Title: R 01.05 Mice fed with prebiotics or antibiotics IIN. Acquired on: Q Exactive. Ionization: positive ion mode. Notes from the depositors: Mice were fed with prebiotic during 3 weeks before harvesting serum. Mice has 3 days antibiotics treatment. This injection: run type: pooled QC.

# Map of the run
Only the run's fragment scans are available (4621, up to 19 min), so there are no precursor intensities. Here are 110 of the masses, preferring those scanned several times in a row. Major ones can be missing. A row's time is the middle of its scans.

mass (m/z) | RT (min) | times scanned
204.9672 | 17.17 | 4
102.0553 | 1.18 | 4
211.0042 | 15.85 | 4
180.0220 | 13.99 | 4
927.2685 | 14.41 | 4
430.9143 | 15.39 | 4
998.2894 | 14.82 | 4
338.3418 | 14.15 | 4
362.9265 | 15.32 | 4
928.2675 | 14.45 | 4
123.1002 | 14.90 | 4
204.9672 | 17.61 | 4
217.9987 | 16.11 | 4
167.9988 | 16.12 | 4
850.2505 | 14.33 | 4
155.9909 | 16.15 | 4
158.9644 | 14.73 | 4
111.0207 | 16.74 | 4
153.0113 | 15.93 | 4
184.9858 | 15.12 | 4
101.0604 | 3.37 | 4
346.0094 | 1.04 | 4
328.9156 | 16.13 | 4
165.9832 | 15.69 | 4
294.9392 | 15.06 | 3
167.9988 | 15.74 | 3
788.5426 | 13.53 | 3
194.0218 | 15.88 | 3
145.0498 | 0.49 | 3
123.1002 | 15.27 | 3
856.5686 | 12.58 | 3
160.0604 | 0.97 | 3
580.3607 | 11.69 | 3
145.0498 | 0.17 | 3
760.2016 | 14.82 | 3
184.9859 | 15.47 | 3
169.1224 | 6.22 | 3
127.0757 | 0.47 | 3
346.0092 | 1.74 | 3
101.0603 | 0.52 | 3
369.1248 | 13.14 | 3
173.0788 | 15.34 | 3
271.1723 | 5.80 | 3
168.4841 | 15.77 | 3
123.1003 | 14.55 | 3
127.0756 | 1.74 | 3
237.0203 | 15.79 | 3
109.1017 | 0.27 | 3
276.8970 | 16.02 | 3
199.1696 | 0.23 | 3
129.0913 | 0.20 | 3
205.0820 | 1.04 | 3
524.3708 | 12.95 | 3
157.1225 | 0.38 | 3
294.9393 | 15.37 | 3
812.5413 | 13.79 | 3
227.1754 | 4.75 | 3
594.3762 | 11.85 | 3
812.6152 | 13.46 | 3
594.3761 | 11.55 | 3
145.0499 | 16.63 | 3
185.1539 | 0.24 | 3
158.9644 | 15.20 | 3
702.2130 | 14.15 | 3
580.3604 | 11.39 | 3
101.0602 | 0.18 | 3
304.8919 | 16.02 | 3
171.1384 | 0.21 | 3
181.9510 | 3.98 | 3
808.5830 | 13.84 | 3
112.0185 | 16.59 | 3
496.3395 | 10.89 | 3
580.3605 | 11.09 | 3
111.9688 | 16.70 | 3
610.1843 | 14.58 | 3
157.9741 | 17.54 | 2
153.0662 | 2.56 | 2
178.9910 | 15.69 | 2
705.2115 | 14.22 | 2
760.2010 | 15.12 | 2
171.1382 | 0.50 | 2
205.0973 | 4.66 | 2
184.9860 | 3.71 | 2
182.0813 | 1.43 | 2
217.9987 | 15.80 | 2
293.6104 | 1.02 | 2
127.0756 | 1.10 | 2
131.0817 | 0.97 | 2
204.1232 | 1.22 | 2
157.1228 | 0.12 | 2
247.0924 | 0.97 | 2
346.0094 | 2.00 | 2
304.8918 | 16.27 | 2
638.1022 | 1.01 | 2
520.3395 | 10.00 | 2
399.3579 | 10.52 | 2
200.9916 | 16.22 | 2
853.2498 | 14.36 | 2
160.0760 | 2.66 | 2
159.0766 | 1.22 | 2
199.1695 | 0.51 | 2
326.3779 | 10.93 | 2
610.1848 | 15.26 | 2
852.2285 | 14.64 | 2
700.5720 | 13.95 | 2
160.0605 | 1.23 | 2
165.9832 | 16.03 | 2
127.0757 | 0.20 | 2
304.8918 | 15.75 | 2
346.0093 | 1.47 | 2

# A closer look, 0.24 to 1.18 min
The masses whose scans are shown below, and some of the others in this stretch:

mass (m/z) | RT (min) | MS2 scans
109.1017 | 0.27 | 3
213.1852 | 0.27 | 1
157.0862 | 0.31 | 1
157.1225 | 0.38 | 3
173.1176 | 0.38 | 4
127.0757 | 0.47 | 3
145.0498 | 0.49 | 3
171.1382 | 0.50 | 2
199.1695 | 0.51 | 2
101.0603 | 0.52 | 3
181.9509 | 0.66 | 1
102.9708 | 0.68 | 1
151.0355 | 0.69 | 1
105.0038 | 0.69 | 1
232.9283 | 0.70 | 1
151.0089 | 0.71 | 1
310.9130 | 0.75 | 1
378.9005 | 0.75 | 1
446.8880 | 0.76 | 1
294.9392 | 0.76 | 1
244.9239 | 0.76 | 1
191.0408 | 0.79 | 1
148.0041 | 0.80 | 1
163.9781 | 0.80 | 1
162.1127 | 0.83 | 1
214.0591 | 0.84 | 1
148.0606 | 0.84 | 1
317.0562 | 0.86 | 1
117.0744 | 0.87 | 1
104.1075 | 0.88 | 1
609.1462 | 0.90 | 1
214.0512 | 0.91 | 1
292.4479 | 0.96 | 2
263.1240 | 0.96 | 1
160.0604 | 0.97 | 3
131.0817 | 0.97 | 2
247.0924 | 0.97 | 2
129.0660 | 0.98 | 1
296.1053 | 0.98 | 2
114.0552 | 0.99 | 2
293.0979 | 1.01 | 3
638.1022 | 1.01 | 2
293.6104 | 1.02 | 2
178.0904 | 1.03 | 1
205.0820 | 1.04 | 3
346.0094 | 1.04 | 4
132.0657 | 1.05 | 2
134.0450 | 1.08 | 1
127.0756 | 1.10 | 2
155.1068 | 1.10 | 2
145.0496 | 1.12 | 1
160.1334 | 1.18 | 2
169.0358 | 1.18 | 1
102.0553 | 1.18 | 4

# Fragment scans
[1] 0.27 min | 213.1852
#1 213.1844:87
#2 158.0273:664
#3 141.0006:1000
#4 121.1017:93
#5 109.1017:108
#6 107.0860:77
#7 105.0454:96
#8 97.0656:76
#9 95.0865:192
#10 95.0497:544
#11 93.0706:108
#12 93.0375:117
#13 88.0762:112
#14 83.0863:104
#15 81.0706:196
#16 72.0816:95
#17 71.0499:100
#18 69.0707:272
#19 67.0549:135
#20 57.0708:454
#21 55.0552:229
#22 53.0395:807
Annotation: Ion C13H25O2+, likely [M+H]+ of C13H24O2; structure open. Confidence 0.78.
Peaks:
  m/z 53.0395 C4H5+
  m/z 55.0552 C4H7+
  m/z 57.0708 C4H9+
  m/z 67.0549 C5H7+
  m/z 69.0707 C5H9+
  m/z 71.0499 C4H7O+
  m/z 81.0706 C6H9+
  m/z 83.0863 C6H11+
  m/z 93.0706 C7H9+
  m/z 95.0497 C6H7O+
  m/z 95.0865 C7H11+
  m/z 97.0656 C6H9O+
  m/z 107.0860 C8H11+
  m/z 109.1017 C8H13+
  m/z 213.1844 precursor

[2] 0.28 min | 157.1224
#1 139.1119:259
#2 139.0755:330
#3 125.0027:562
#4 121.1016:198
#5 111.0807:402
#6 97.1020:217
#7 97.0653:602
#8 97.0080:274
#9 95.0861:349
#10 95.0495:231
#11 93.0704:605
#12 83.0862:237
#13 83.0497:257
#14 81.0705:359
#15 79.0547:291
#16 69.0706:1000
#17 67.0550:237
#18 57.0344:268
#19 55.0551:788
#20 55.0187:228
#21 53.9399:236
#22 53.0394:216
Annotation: Ion C9H17O2+, likely [M+H]+ of C9H16O2; structure open. Confidence 0.89. Class: Lactones.
Peaks:
  m/z 53.0394 C4H5+
  m/z 55.0187 C3H3O+
  m/z 55.0551 C4H7+
  m/z 57.0344 C3H5O+
  m/z 67.0550 C5H7+ loss of C4H10O2
  m/z 69.0706 C5H9+ loss of C4H8O2
  m/z 79.0547 C6H7+
  m/z 81.0705 C6H9+ loss of C3H8O2
  m/z 83.0497 C5H7O+ loss of C4H10O
  m/z 83.0862 C6H11+ loss of C3H6O2
  m/z 93.0704 C7H9+
  m/z 95.0495 C6H7O+
  m/z 95.0861 C7H11+ loss of C2H6O2
  m/z 97.0653 C6H9O+ loss of C3H8O
  m/z 97.1020 C7H13+ loss of C2H4O2
  m/z 111.0807 C7H11O+ loss of C2H6O
  m/z 121.1016 C9H13+ loss of 2 H2O
  m/z 139.1119 C9H15O+ loss of H2O
Possible structures for C9H16O2 [M+H]+ (probability):
  Delta-nonalactone, CCCCC1CCCC(=O)O1 (28%)
  -Nonanolactone, CCCCCC1CCC(=O)O1 (14%)
  3-Methyl-4-octanolide, CCCCC1OC(=O)CC1C (5%)
  4-Hydroxynonenal, CCCCCC(O)C=CC=O (3%)
  other (50%)

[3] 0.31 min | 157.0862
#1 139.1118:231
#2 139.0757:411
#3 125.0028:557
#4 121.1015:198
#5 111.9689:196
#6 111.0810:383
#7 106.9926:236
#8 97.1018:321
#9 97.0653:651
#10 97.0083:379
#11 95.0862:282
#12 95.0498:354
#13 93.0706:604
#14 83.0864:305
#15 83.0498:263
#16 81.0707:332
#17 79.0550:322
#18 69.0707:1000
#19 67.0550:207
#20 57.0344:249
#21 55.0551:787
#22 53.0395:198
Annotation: Composition C8H13O3+; not identified further. Confidence 1.00.
Peaks:
  m/z 53.0395 C4H5+
  m/z 55.0551 C4H7+
  m/z 57.0344 C3H5O+
  m/z 67.0550 C5H7+ loss of C3H6O3
  m/z 69.0707 C5H9+ loss of C3H4O3
  m/z 79.0550 C6H7+ loss of C2H6O3
  m/z 81.0707 C6H9+ loss of C2H4O3
  m/z 83.0498 C5H7O+ loss of C3H6O2
  m/z 83.0864 C6H11+ loss of C2H2O3
  m/z 93.0706 C7H9+ loss of CH2O2 + H2O
  m/z 95.0498 C6H7O+ loss of C2H6O2
  m/z 95.0862 C7H11+ loss of CH2O3
  m/z 97.0653 C6H9O+ loss of C2H4O2
  m/z 111.0810 C7H11O+ loss of CH2O2
  m/z 139.0757 C8H11O2+ loss of H2O

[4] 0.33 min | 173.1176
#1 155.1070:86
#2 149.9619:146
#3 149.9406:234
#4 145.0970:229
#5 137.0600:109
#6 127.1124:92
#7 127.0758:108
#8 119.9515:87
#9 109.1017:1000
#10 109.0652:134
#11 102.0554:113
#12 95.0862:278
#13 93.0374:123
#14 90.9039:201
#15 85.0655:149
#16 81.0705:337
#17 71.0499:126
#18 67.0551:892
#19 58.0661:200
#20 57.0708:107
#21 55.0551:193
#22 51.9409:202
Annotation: Ion C9H17O3+, likely [M+H]+ of C9H16O3; structure open. Confidence 0.86.
Peaks:
  m/z 55.0551 C4H7+
  m/z 57.0708 C4H9+
  m/z 67.0551 C5H7+
  m/z 71.0499 C4H7O+
  m/z 81.0705 C6H9+ loss of C3H8O3
  m/z 85.0655 C5H9O+ loss of C4H8O2
  m/z 95.0862 C7H11+ loss of C2H6O3
  m/z 109.0652 C7H9O+
  m/z 109.1017 C8H13+ loss of CH2O2 + H2O
  m/z 127.0758 C7H11O2+ loss of C2H6O
  m/z 127.1124 C8H15O+ loss of CH2O2
  m/z 155.1070 C9H15O2+ loss of H2O

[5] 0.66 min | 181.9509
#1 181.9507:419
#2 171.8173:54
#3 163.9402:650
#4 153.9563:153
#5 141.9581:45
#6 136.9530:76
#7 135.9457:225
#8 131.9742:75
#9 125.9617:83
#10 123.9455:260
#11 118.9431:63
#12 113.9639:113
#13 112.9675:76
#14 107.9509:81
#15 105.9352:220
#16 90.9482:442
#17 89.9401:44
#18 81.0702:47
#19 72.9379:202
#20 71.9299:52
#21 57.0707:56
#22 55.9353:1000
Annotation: Reads as inorganic or metal-containing ion. Confidence 0.80.

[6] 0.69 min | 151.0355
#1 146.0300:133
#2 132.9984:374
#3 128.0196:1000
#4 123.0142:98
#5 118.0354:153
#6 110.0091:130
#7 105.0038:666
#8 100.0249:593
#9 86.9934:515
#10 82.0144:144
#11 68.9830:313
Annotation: Reads as magnesium adduct ion (MgC5H7N2O2+). Confidence 0.79.

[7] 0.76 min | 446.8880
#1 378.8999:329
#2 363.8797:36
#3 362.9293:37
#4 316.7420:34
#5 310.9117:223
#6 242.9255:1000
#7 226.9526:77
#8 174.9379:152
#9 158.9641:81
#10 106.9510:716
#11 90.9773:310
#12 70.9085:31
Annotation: Reads as inorganic or metal-containing ion. Confidence 0.80.

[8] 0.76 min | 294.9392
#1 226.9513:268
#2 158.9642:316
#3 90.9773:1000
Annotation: Reads as salt cluster ion. Confidence 0.80.

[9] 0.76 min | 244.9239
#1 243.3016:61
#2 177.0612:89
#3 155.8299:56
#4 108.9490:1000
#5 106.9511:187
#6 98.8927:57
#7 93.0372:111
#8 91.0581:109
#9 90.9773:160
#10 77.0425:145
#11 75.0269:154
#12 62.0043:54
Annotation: Reads as inorganic or metal-containing ion. Confidence 0.80.

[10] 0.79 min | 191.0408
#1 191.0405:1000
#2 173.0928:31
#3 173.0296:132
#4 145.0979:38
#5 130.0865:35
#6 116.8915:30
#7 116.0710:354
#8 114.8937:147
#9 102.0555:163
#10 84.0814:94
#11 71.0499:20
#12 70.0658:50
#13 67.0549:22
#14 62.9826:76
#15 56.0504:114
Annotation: No formula scored well. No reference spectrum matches.

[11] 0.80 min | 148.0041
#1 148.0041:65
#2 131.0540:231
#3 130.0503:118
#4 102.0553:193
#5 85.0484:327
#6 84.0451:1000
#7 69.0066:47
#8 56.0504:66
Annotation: Composition C2H7NNaO3S+; not identified further. Another ion of the same compound would help confirm this. Much of the strong signal is not assigned to this ion.

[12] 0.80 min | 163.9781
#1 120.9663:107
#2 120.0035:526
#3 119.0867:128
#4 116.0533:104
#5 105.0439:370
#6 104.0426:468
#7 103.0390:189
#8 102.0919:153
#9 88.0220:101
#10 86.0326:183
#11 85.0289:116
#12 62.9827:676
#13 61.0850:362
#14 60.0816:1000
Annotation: No formula scored well. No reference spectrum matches.

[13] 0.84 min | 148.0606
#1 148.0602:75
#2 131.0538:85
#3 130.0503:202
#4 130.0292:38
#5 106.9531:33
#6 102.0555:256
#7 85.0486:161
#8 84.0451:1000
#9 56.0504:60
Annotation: [M+H]+ of glutamic acid (C5H9NO4); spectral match. NC(CCC(=O)O)C(=O)O.
Peaks:
  m/z 56.0504 C3H6N+ loss of C2H4O4
  m/z 84.0451 C4H6NO+ loss of CH2O2 + H2O
  m/z 102.0555 C4H8NO2+ loss of CH2O2
  m/z 130.0503 C5H8NO3+ loss of H2O
  m/z 148.0602 precursor

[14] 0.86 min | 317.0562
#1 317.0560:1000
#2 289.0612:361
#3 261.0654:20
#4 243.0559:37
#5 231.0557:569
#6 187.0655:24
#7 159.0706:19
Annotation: Losses from the precursor: C3H2O3 to 231.0557. Formula candidates: C9H19O8P2+ 0.16. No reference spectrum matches.

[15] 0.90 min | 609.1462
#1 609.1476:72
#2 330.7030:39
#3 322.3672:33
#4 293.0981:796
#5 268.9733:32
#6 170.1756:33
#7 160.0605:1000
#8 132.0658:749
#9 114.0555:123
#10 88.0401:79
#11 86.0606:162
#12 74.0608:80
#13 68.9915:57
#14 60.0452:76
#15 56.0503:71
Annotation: No formula scored well. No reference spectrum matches.

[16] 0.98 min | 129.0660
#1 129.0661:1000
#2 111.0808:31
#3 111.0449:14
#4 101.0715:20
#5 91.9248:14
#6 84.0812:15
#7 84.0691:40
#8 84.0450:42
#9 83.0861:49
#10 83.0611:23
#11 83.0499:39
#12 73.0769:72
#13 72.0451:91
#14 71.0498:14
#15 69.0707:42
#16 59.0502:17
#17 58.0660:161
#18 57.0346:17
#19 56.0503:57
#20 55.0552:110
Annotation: Composition C5H9N2O2+; not identified further. Confidence 0.97.
Peaks:
  m/z 55.0552 C4H7+ loss of CH2N2O2
  m/z 56.0503 C3H6N+ loss of C2H3NO2
  m/z 57.0346 C3H5O+ loss of C2H4N2O
  m/z 58.0660 C3H8N+ loss of C2HNO2
  m/z 59.0502 C3H7O+ loss of C2H2N2O
  m/z 71.0498 C4H7O+ loss of CH2N2O
  m/z 72.0451 C3H6NO+ loss of C2H3NO
  m/z 73.0769 C3H9N2+ loss of C2O2
  m/z 83.0611 C4H7N2+ loss of CH2O2
  m/z 84.0450 C4H6NO+ loss of CH3NO
  m/z 101.0715 C4H9N2O+ loss of CO
  m/z 129.0661 precursor

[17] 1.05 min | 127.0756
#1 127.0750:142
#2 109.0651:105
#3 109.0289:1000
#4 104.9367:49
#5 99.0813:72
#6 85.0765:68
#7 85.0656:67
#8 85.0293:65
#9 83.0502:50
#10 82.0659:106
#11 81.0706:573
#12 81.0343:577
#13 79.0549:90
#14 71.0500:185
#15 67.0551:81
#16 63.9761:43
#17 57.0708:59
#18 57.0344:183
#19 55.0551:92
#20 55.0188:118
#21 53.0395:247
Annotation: Composition C7H11O2+; not identified further. Confidence 0.99.
Peaks:
  m/z 53.0395 C4H5+ loss of C3H6O2
  m/z 55.0188 C3H3O+ loss of C4H8O
  m/z 55.0551 C4H7+ loss of C3H4O2
  m/z 57.0344 C3H5O+ loss of C4H6O
  m/z 57.0708 C4H9+ loss of C3H2O2
  m/z 67.0551 C5H7+ loss of C2H4O2
  m/z 71.0500 C4H7O+ loss of C3H4O
  m/z 79.0549 C6H7+ loss of CH4O2
  m/z 81.0343 C5H5O+ loss of C2H6O
  m/z 81.0706 C6H9+ loss of CH2O2
  m/z 83.0502 C5H7O+ loss of C2H4O
  m/z 85.0293 C4H5O2+ loss of C3H6
  m/z 85.0656 C5H9O+ loss of C2H2O
  m/z 99.0813 C6H11O+ loss of CO
  m/z 109.0651 C7H9O+ loss of H2O
  m/z 127.0750 precursor

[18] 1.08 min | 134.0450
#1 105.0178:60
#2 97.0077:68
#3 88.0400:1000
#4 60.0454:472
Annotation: Ion C4H8NO4+, likely [M+H]+ of C4H7NO4; structure open. Confidence 0.97.
Peaks:
  m/z 60.0454 C2H6NO+ loss of C2H2O3
  m/z 88.0400 C3H6NO2+ loss of CH2O2
  m/z 105.0178 C3H5O4+ loss of CH3N
Possible structures for C4H7NO4 [M+H]+ (probability):
  Iminodiacetic acid, O=C(O)CNCC(=O)O (47%)
  other (53%)

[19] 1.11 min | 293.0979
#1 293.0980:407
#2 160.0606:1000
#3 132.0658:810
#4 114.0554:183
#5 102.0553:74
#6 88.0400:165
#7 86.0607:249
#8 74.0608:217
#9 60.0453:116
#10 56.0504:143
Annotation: [M+H]+ of EDTA (C10H16N2O8); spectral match. O=C(O)CN(CCN(CC(=O)O)CC(=O)O)CC(=O)O.
Peaks:
  m/z 56.0504 C3H6N+
  m/z 60.0453 C2H6NO+
  m/z 74.0608 C3H8NO+
  m/z 86.0607 C4H8NO+
  m/z 88.0400 C3H6NO2+
  m/z 102.0553 C4H8NO2+
  m/z 114.0554 C5H8NO2+
  m/z 132.0658 C5H10NO3+
  m/z 160.0606 C6H10NO4+
  m/z 293.0980 precursor

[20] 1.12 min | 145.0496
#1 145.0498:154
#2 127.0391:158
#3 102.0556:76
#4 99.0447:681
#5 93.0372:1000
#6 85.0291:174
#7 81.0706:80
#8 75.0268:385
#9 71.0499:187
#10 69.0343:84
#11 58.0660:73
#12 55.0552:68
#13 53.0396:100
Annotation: Composition C6H9O4+; not identified further.

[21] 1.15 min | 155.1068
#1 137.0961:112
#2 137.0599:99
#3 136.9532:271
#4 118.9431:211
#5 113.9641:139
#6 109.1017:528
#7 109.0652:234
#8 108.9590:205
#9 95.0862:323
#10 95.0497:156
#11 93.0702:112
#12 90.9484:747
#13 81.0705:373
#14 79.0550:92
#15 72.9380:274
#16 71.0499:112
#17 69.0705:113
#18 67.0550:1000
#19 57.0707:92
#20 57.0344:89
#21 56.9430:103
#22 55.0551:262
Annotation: Ion C9H15O2+, likely [M+H]+ of C9H14O2; structure open. Confidence 0.83.
Peaks:
  m/z 55.0551 C4H7+
  m/z 57.0344 C3H5O+ loss of C6H10O
  m/z 57.0707 C4H9+ loss of C5H6O2
  m/z 67.0550 C5H7+ loss of C4H8O2
  m/z 69.0705 C5H9+ loss of C4H6O2
  m/z 71.0499 C4H7O+ loss of C5H8O
  m/z 79.0550 C6H7+ loss of C3H8O2
  m/z 81.0705 C6H9+ loss of C3H6O2
  m/z 93.0702 C7H9+ loss of C2H6O2
  m/z 95.0497 C6H7O+ loss of C3H8O
  m/z 95.0862 C7H11+ loss of C2H4O2
  m/z 109.0652 C7H9O+ loss of C2H6O
  m/z 109.1017 C8H13+ loss of CH2O2
  m/z 137.0961 C9H13O+ loss of H2O

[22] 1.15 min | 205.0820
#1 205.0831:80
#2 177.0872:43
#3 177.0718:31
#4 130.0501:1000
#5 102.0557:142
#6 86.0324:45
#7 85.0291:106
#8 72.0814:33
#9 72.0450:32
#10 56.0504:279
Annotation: Ion C7H13N2O5+, likely [M+H]+ of C7H12N2O5; structure open. Confidence 0.90. Class: Carboxylic acids and derivatives.
Peaks:
  m/z 56.0504 C3H6N+
  m/z 85.0291 C4H5O2+
  m/z 102.0557 C4H8NO2+
  m/z 130.0501 C5H8NO3+ loss of C2H5NO2
  m/z 177.0872 C6H13N2O4+ loss of CO
  m/z 205.0831 precursor
Possible structures for C7H12N2O5 [M+H]+ (probability):
  O=CN(CCNCC(=O)O)CC(=O)O (in silico) (16%)
  glycyl-glutamate, NCC(=O)NC(CCC(=O)O)C(=O)O (9%)
  other (75%)

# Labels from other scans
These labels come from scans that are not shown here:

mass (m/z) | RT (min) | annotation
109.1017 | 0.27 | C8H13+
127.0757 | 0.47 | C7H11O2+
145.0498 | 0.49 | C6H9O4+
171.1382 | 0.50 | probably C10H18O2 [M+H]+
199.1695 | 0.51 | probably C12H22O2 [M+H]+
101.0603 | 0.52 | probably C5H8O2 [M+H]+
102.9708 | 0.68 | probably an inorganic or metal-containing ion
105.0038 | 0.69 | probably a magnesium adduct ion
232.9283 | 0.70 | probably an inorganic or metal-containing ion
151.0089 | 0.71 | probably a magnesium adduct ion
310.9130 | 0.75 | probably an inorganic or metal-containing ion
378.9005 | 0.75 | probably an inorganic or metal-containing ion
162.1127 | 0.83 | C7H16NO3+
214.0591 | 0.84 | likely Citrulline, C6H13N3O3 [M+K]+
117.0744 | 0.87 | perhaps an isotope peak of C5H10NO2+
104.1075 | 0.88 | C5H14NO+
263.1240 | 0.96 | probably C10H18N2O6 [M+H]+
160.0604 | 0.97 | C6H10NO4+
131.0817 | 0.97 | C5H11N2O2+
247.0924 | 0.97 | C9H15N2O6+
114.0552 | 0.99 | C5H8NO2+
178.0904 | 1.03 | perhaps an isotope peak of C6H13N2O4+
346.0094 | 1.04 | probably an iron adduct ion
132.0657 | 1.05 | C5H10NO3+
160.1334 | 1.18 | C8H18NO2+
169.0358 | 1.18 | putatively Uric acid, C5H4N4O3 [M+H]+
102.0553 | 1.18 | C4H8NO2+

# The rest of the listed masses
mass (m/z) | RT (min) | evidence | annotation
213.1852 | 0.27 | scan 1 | probably C13H24O2 [M+H]+
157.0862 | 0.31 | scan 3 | C8H13O3+
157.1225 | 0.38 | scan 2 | probably C9H16O2 [M+H]+
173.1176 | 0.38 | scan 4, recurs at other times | probably C9H16O3 [M+H]+ (perhaps background, or a peak's tail)
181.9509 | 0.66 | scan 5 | probably an inorganic or metal-containing ion
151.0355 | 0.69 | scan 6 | probably a magnesium adduct ion
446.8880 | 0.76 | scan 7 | probably an inorganic or metal-containing ion
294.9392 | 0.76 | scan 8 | probably a salt cluster ion
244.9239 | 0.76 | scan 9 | probably an inorganic or metal-containing ion
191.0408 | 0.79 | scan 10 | unknown
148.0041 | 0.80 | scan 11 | probably C2H7NNaO3S+ (the spectrum may be mixed)
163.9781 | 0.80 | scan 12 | unknown
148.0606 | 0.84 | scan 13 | putatively glutamic acid, C5H9NO4 [M+H]+
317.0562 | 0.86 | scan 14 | unknown
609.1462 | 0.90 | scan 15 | unknown
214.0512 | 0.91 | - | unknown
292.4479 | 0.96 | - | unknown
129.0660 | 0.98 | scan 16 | C5H9N2O2+
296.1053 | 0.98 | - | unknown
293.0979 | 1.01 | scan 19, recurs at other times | putatively EDTA, C10H16N2O8 [M+H]+, usually a lab contaminant (perhaps background, or a peak's tail)
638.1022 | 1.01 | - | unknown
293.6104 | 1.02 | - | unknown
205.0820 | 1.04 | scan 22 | probably C7H12N2O5 [M+H]+
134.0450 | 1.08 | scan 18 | probably C4H7NO4 [M+H]+
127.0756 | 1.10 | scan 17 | C7H11O2+
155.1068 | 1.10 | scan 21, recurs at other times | probably C9H14O2 [M+H]+ (perhaps background, or a peak's tail)
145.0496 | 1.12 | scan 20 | probably C6H9O4+